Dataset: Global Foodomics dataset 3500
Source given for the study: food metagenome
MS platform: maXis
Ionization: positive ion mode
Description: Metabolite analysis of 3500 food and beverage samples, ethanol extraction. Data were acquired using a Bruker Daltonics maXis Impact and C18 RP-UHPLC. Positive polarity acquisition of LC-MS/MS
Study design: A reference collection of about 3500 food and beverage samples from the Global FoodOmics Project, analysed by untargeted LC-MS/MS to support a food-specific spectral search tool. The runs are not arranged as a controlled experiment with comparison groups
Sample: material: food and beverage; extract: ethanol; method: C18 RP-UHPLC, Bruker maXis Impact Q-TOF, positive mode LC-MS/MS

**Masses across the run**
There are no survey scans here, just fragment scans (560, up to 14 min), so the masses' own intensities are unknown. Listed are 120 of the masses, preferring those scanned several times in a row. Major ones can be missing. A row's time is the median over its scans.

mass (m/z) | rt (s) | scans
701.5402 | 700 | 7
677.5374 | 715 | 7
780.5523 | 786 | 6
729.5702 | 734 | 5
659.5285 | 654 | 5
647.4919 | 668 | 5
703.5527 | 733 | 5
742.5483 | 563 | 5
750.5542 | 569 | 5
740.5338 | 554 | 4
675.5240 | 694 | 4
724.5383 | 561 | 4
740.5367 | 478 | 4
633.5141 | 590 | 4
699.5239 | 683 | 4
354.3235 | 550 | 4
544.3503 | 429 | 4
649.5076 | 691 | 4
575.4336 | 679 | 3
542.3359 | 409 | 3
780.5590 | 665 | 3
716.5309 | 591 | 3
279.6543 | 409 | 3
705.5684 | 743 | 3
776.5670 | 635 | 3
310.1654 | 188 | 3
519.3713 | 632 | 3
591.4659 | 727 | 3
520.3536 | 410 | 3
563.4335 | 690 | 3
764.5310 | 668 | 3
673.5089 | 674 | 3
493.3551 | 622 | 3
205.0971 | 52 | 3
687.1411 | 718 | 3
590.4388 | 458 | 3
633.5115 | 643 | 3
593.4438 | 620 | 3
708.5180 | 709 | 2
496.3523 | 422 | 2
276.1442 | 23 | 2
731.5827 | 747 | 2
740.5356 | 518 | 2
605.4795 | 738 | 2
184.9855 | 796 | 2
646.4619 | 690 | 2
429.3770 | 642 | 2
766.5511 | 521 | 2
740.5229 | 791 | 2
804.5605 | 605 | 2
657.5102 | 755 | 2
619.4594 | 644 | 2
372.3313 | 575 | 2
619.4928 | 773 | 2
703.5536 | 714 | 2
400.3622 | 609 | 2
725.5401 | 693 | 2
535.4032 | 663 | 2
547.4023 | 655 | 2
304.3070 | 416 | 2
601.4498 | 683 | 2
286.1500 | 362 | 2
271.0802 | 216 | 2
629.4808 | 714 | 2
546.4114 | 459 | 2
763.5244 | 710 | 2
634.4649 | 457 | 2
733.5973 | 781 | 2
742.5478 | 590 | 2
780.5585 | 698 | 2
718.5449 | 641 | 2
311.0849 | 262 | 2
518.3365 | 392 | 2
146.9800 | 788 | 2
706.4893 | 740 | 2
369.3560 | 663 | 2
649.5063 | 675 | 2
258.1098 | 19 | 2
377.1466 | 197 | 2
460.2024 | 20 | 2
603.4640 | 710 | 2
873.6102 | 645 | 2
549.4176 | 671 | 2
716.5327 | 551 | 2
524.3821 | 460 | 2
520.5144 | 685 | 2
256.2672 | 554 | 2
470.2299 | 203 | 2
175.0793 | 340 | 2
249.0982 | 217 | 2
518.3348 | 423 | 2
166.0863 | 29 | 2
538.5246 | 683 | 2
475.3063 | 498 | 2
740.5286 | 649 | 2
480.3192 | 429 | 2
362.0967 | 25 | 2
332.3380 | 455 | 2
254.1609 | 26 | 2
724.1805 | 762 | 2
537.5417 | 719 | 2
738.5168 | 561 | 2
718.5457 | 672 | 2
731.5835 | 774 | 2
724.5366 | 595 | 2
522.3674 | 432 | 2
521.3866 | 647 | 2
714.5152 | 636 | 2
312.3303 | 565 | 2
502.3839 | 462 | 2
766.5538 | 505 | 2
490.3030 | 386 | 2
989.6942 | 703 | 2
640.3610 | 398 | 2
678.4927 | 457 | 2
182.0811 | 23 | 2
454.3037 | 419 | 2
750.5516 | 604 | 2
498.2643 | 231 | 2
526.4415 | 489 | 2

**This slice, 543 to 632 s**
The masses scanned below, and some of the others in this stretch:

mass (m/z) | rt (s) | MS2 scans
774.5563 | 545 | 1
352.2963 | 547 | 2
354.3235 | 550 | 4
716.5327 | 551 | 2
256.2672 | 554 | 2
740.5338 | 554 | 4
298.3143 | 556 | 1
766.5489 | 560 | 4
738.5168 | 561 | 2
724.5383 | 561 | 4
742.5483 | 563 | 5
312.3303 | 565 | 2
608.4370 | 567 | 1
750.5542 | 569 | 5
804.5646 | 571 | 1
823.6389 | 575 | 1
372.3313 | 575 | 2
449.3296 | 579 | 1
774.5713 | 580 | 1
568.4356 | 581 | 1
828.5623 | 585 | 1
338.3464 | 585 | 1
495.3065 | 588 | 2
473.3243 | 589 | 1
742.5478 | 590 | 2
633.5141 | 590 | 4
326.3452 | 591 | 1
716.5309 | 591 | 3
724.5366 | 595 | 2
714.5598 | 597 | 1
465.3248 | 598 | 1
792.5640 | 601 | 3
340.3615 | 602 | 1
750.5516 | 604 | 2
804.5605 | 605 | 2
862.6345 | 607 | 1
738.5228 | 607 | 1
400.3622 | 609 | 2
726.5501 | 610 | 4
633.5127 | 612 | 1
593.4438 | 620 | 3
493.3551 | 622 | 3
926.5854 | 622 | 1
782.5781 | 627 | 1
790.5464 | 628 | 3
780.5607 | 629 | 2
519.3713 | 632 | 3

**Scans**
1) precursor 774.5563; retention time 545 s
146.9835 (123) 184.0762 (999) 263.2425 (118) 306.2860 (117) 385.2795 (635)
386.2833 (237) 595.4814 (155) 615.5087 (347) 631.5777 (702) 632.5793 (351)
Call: Unknown.

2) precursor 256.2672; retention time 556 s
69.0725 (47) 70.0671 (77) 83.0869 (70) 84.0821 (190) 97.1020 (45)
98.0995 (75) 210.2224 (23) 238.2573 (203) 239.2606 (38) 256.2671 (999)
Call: Neutral losses: H2O to 238.2573.

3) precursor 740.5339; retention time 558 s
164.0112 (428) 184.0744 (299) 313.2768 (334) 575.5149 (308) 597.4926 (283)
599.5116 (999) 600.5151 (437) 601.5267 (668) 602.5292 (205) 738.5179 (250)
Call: Best ion formula, uncertain: C39H75NNaO10+. This ion alone may not settle the call. Estimated probability 0.81.

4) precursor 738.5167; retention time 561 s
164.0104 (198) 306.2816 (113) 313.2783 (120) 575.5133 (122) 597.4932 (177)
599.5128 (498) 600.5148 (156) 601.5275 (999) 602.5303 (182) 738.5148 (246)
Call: Tentative formulas, best first: C41H72NO10+ 0.30.

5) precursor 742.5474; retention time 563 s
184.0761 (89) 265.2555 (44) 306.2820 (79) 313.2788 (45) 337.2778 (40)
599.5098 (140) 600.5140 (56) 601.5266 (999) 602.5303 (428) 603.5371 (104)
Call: Neutral losses: C2H8NO4P to 601.5266. Tentative formulas, best first: C41H76NO10+ 0.22.

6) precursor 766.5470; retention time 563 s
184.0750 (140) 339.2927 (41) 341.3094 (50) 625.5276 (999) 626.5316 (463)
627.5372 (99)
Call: The ion is C43H77NO8P+.

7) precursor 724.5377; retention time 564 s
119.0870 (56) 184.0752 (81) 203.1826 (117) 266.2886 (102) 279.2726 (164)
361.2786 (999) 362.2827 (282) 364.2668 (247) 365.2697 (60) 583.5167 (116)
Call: Neutral losses: C2H8NO4P to 583.5167. Small ions: 119.0870 C9H11+.

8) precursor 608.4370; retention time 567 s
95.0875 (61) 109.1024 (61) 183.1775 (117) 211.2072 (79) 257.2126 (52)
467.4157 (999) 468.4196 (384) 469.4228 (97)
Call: Neutral losses: C2H8NO4P to 467.4157. Small ions: 109.1024 C8H13+.

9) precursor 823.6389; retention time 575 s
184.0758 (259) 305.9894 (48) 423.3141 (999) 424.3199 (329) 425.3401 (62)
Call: Best ion formula, uncertain: C48H89NO7P+. The selected precursor is its M+1 isotope peak. Estimated probability 0.62.

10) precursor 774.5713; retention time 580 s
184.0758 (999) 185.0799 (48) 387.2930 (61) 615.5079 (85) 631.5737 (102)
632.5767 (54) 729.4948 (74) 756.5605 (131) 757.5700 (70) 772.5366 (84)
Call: Best ion formula, uncertain: C42H81NO9P+. This scan alone may not settle the call. Estimated probability 0.58.
Peak formulas, by exact mass:
  184.0758 C12H10NO+
  756.5605 C42H79NO8P+ loss of H2O

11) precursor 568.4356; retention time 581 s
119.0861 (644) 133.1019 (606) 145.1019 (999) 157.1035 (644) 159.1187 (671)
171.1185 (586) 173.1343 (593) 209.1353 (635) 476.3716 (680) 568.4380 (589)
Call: Best ion formula, uncertain: C36H58NO4+. This ion alone may not settle the call. Estimated probability 0.59.
Peak formulas, by exact mass:
  119.0861 C9H11+
  133.1019 C10H13+
  145.1019 C11H13+
  171.1185 C13H15+
  476.3716 C29H50NO4+ loss of C7H8
  568.4380 C36H58NO4+ precursor

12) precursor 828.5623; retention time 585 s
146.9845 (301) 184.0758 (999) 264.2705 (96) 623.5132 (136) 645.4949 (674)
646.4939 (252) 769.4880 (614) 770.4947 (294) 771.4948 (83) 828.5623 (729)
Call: Neutral losses: C3H9N to 769.4880.

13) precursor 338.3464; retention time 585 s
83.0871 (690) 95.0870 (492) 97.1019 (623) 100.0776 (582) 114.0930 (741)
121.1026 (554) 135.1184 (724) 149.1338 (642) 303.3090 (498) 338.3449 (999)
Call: Neutral losses: H2O + NH3 to 303.3090. Small ions: 121.1026 C9H13+, 97.1019 C7H13+, 95.0870 C7H11+.

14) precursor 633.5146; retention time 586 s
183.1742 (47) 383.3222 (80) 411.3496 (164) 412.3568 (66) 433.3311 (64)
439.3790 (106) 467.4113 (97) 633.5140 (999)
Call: Best ion formula, uncertain: C39H69O6+. This scan alone may not settle the call. Estimated probability 0.71.
Peak formulas, by exact mass:
  183.1742 C12H23O+
  411.3496 C25H47O4+
  433.3311 C27H45O4+
  439.3790 C27H51O4+
  467.4113 C29H55O4+
  633.5140 C39H69O6+ precursor

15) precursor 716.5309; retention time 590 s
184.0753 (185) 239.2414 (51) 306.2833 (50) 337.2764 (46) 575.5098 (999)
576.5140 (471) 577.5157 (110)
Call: Best ion formula, uncertain: C40H76O8P+. The selected precursor is its M+1 isotope peak.

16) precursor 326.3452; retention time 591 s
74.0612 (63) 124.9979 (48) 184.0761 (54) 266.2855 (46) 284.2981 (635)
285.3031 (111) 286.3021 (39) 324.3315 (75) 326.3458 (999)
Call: Neutral losses: C3H6 to 284.2981. Small ions: 74.0612 C3H8NO+.

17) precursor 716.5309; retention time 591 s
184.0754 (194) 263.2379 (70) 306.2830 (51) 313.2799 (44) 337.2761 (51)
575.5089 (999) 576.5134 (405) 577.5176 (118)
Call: Best ion formula, uncertain: C40H76O8P+. The selected precursor is its M+1 isotope peak. Estimated probability 0.75.

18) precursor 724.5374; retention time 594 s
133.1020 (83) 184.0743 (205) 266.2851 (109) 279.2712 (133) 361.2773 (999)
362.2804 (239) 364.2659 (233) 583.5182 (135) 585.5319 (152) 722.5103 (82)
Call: Best ion formula, uncertain: C39H75NNaO9+. This ion alone may not settle the call. Estimated probability 0.82.
Peak formulas, by exact mass:
  133.1020 C10H13+
  266.2851 C18H36N+
  364.2659 C25H34NO+

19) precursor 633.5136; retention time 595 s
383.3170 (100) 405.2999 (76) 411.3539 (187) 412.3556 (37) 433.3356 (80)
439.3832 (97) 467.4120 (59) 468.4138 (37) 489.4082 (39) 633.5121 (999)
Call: Best ion formula, uncertain: C39H69O6+. This scan alone may not settle the call.

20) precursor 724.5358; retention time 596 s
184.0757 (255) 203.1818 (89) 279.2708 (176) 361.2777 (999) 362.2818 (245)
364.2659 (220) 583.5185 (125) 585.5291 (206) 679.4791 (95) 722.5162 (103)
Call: Best ion formula, uncertain: C39H75NNaO9+. This ion alone may not settle the call. Estimated probability 0.75.
Peak formulas, by exact mass:
  184.0757 C12H10NO+
  279.2708 C19H35O+
  364.2659 C25H34NO+
  679.4791 C37H68NaO9+ loss of C2H7N

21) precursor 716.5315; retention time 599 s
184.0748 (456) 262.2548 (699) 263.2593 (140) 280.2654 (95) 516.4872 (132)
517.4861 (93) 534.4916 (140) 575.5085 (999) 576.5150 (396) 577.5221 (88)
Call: Tentative formulas, best first: C39H74NO10+ 0.24.

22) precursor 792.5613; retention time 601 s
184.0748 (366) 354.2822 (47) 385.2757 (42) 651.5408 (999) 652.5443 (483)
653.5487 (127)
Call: Best ion formula, uncertain: C45H79NO8P+. This scan alone may not settle the call. Estimated probability 0.81.
Peak formulas, by exact mass:
  354.2822 C24H36NO+
  385.2757 C25H37O3+
  651.5408 C43H71O4+

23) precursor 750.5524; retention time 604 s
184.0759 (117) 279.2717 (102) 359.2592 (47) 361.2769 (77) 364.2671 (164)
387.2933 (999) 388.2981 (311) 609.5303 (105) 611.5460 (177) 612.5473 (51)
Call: Best ion formula, uncertain: C41H77NNaO9+. This ion alone may not settle the call. Estimated probability 0.57.
Peak formulas, by exact mass:
  184.0759 C12H10NO+
  364.2671 C18H38NO6+

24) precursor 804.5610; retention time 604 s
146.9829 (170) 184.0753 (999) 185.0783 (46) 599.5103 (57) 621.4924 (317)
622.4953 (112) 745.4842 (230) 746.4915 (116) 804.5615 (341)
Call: Likely the lipid PC 38:7 (C46H78NO8P, [M+H]+). This scan alone may not settle the call. Estimated probability 0.78.
Peak formulas, by exact mass:
  184.0753 C12H10NO+
  745.4842 C43H70O8P+ loss of C3H9N
  804.5615 C46H79NO8P+ precursor

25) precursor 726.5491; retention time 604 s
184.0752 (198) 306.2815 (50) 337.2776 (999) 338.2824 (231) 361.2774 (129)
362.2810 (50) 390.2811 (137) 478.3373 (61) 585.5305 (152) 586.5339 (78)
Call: Best ion formula, uncertain: C41H77NO7P+. Estimated probability 0.85. Class: Glycerophospholipids. This scan alone may not settle the call.
Peak formulas, by exact mass:
  184.0752 C12H10NO+
  306.2815 C20H36NO+
  390.2811 C27H36NO+
  586.5339 C35H73NO3P+

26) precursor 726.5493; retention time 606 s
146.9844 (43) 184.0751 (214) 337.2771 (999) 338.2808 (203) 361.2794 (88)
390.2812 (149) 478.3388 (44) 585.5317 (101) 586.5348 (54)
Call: The ion is C41H77NO7P+. Estimated probability 0.92. Class: Glycerophospholipids. This scan alone may not settle the call.
Peak formulas, by exact mass:
  146.9844 C4H4O4P+
  184.0751 C12H10NO+
  390.2812 C27H36NO+
  586.5348 C35H73NO3P+

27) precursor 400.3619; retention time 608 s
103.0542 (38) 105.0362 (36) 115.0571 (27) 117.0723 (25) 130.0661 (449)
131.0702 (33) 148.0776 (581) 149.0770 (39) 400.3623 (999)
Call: Small ions: 130.0661 C9H8N+, 103.0542 C8H7+.

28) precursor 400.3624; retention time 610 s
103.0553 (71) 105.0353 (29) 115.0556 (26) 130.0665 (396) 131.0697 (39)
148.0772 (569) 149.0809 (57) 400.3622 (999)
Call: Small ions: 130.0665 C9H8N+, 103.0553 C8H7+. Tentative formulas, best first: C24H50NOS+ 0.10.

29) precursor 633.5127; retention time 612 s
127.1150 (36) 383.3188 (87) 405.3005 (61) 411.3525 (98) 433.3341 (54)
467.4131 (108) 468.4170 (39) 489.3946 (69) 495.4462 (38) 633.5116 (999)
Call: Not annotated.

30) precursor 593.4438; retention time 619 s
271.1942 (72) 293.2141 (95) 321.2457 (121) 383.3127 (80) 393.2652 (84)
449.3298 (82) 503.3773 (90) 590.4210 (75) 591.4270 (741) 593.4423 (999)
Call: Best ion formula, uncertain: C33H62NaO7+. This scan alone may not settle the call.

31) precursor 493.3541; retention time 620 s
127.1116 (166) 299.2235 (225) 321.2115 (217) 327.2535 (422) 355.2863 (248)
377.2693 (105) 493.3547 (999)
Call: Likely formula C27H50O6 ([M+Na]+, ion C27H50NaO6+). This scan alone may not settle the call. Estimated probability 0.76.
Peak formulas, by exact mass:
  127.1116 C8H15O+
  299.2235 C17H31O4+
  355.2863 C21H39O4+
  377.2693 C21H38NaO4+
  493.3547 C27H50NaO6+ precursor

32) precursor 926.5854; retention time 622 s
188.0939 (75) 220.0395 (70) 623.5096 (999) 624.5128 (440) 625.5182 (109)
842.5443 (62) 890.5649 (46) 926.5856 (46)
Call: [M+H]+ of C49H84NO13P; a weak lead is CCC=CCC=CCC=CCC=CCC=CCC=CCCC(=O)OC(COC(=O)CCCCCCCCCCCCCCC)COP(=O)(O)OCCNCC1(O)OCC(O)C(O)C1O or something close to it. Estimated probability 0.57. Class: Glycerophospholipids.
Peak formulas, by exact mass:
  623.5096 C34H71O9+
  926.5856 C49H85NO13P+ precursor

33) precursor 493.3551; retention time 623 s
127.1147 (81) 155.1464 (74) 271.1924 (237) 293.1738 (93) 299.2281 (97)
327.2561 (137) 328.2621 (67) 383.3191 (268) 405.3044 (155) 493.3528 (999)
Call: No confident match or formula.

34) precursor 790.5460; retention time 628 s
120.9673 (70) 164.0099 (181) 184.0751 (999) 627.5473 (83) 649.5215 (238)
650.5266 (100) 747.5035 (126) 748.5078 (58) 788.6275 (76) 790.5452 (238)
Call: Best ion formula, uncertain: C45H77NO8P+. Estimated probability 0.71. Class: Glycerophospholipids.
Peak formulas, by exact mass:
  164.0099 C4H7NO4P+
  184.0751 C12H10NO+
  649.5215 C43H69O4+
  790.5452 C45H77NO8P+ precursor

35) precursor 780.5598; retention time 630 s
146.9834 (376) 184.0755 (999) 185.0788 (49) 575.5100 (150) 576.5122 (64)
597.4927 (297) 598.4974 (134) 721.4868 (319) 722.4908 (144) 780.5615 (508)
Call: Tentatively the lipid PC 36:5 (C44H78NO8P, [M+H]+). Estimated probability 0.58.
Peak formulas, by exact mass:
  146.9834 C4H4O4P+
  184.0755 C12H10NO+
  721.4868 C41H70O8P+ loss of C3H9N
  780.5615 C44H79NO8P+ precursor

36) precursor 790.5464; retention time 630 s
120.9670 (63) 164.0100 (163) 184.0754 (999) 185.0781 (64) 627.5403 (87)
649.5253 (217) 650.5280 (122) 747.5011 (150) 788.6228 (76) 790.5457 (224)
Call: Best ion formula, uncertain: C45H77NO8P+. Estimated probability 0.71. Class: Glycerophospholipids.
Peak formulas, by exact mass:
  164.0100 C4H7NO4P+
  184.0754 C12H10NO+
  627.5403 C41H71O4+
  649.5253 C43H69O4+
  650.5280 C39H73NO4P+
  747.5011 C43H72O8P+ loss of C2H5N
  790.5457 C45H77NO8P+ precursor

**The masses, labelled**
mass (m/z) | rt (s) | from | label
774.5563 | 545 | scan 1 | not assigned
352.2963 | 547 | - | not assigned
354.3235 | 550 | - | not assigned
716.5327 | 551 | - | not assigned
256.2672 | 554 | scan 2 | not assigned
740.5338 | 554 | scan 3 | tentatively C39H75NNaO10+
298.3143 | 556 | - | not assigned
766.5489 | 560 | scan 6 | probably C43H77NO8P+
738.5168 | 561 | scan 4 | not assigned
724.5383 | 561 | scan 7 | not assigned
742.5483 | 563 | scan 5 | not assigned
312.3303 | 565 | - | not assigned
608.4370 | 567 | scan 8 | not assigned
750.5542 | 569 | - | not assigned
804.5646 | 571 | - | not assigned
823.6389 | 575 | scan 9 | perhaps an isotope peak of C48H89NO7P+
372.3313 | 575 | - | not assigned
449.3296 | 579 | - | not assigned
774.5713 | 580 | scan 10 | tentatively C42H81NO9P+
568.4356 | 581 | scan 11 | tentatively C36H58NO4+
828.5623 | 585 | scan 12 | not assigned
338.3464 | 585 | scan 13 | not assigned
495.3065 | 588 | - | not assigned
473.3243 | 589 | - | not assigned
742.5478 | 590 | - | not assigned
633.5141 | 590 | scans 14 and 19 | tentatively C39H69O6+
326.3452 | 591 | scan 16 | not assigned
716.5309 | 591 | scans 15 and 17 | perhaps an isotope peak of C40H76O8P+
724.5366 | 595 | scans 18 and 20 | tentatively C39H75NNaO9+
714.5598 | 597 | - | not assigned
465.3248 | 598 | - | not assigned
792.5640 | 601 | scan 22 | tentatively C45H79NO8P+
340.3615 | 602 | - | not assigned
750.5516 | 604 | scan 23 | tentatively C41H77NNaO9+
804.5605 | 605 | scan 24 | likely PC 38:7, C46H78NO8P [M+H]+
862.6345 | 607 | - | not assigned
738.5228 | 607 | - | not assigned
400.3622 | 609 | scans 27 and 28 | not assigned
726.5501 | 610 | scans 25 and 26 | tentatively C41H77NO7P+
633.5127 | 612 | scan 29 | not assigned
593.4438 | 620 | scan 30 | tentatively C33H62NaO7+
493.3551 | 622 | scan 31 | probably C27H50O6 [M+Na]+
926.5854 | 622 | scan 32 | tentatively CCC=CCC=CCC=CCC=CCC=CCC=CCCC(=O)OC(COC(=O)CCCCCCCCCCCCCCC)COP(=O)(O)OCCNCC1(O)OCC(O)C(O)C1O or an isomer, C49H84NO13P [M+H]+
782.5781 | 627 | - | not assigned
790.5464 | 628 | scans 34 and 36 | tentatively C45H77NO8P+
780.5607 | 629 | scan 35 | tentatively PC 36:5, C44H78NO8P [M+H]+
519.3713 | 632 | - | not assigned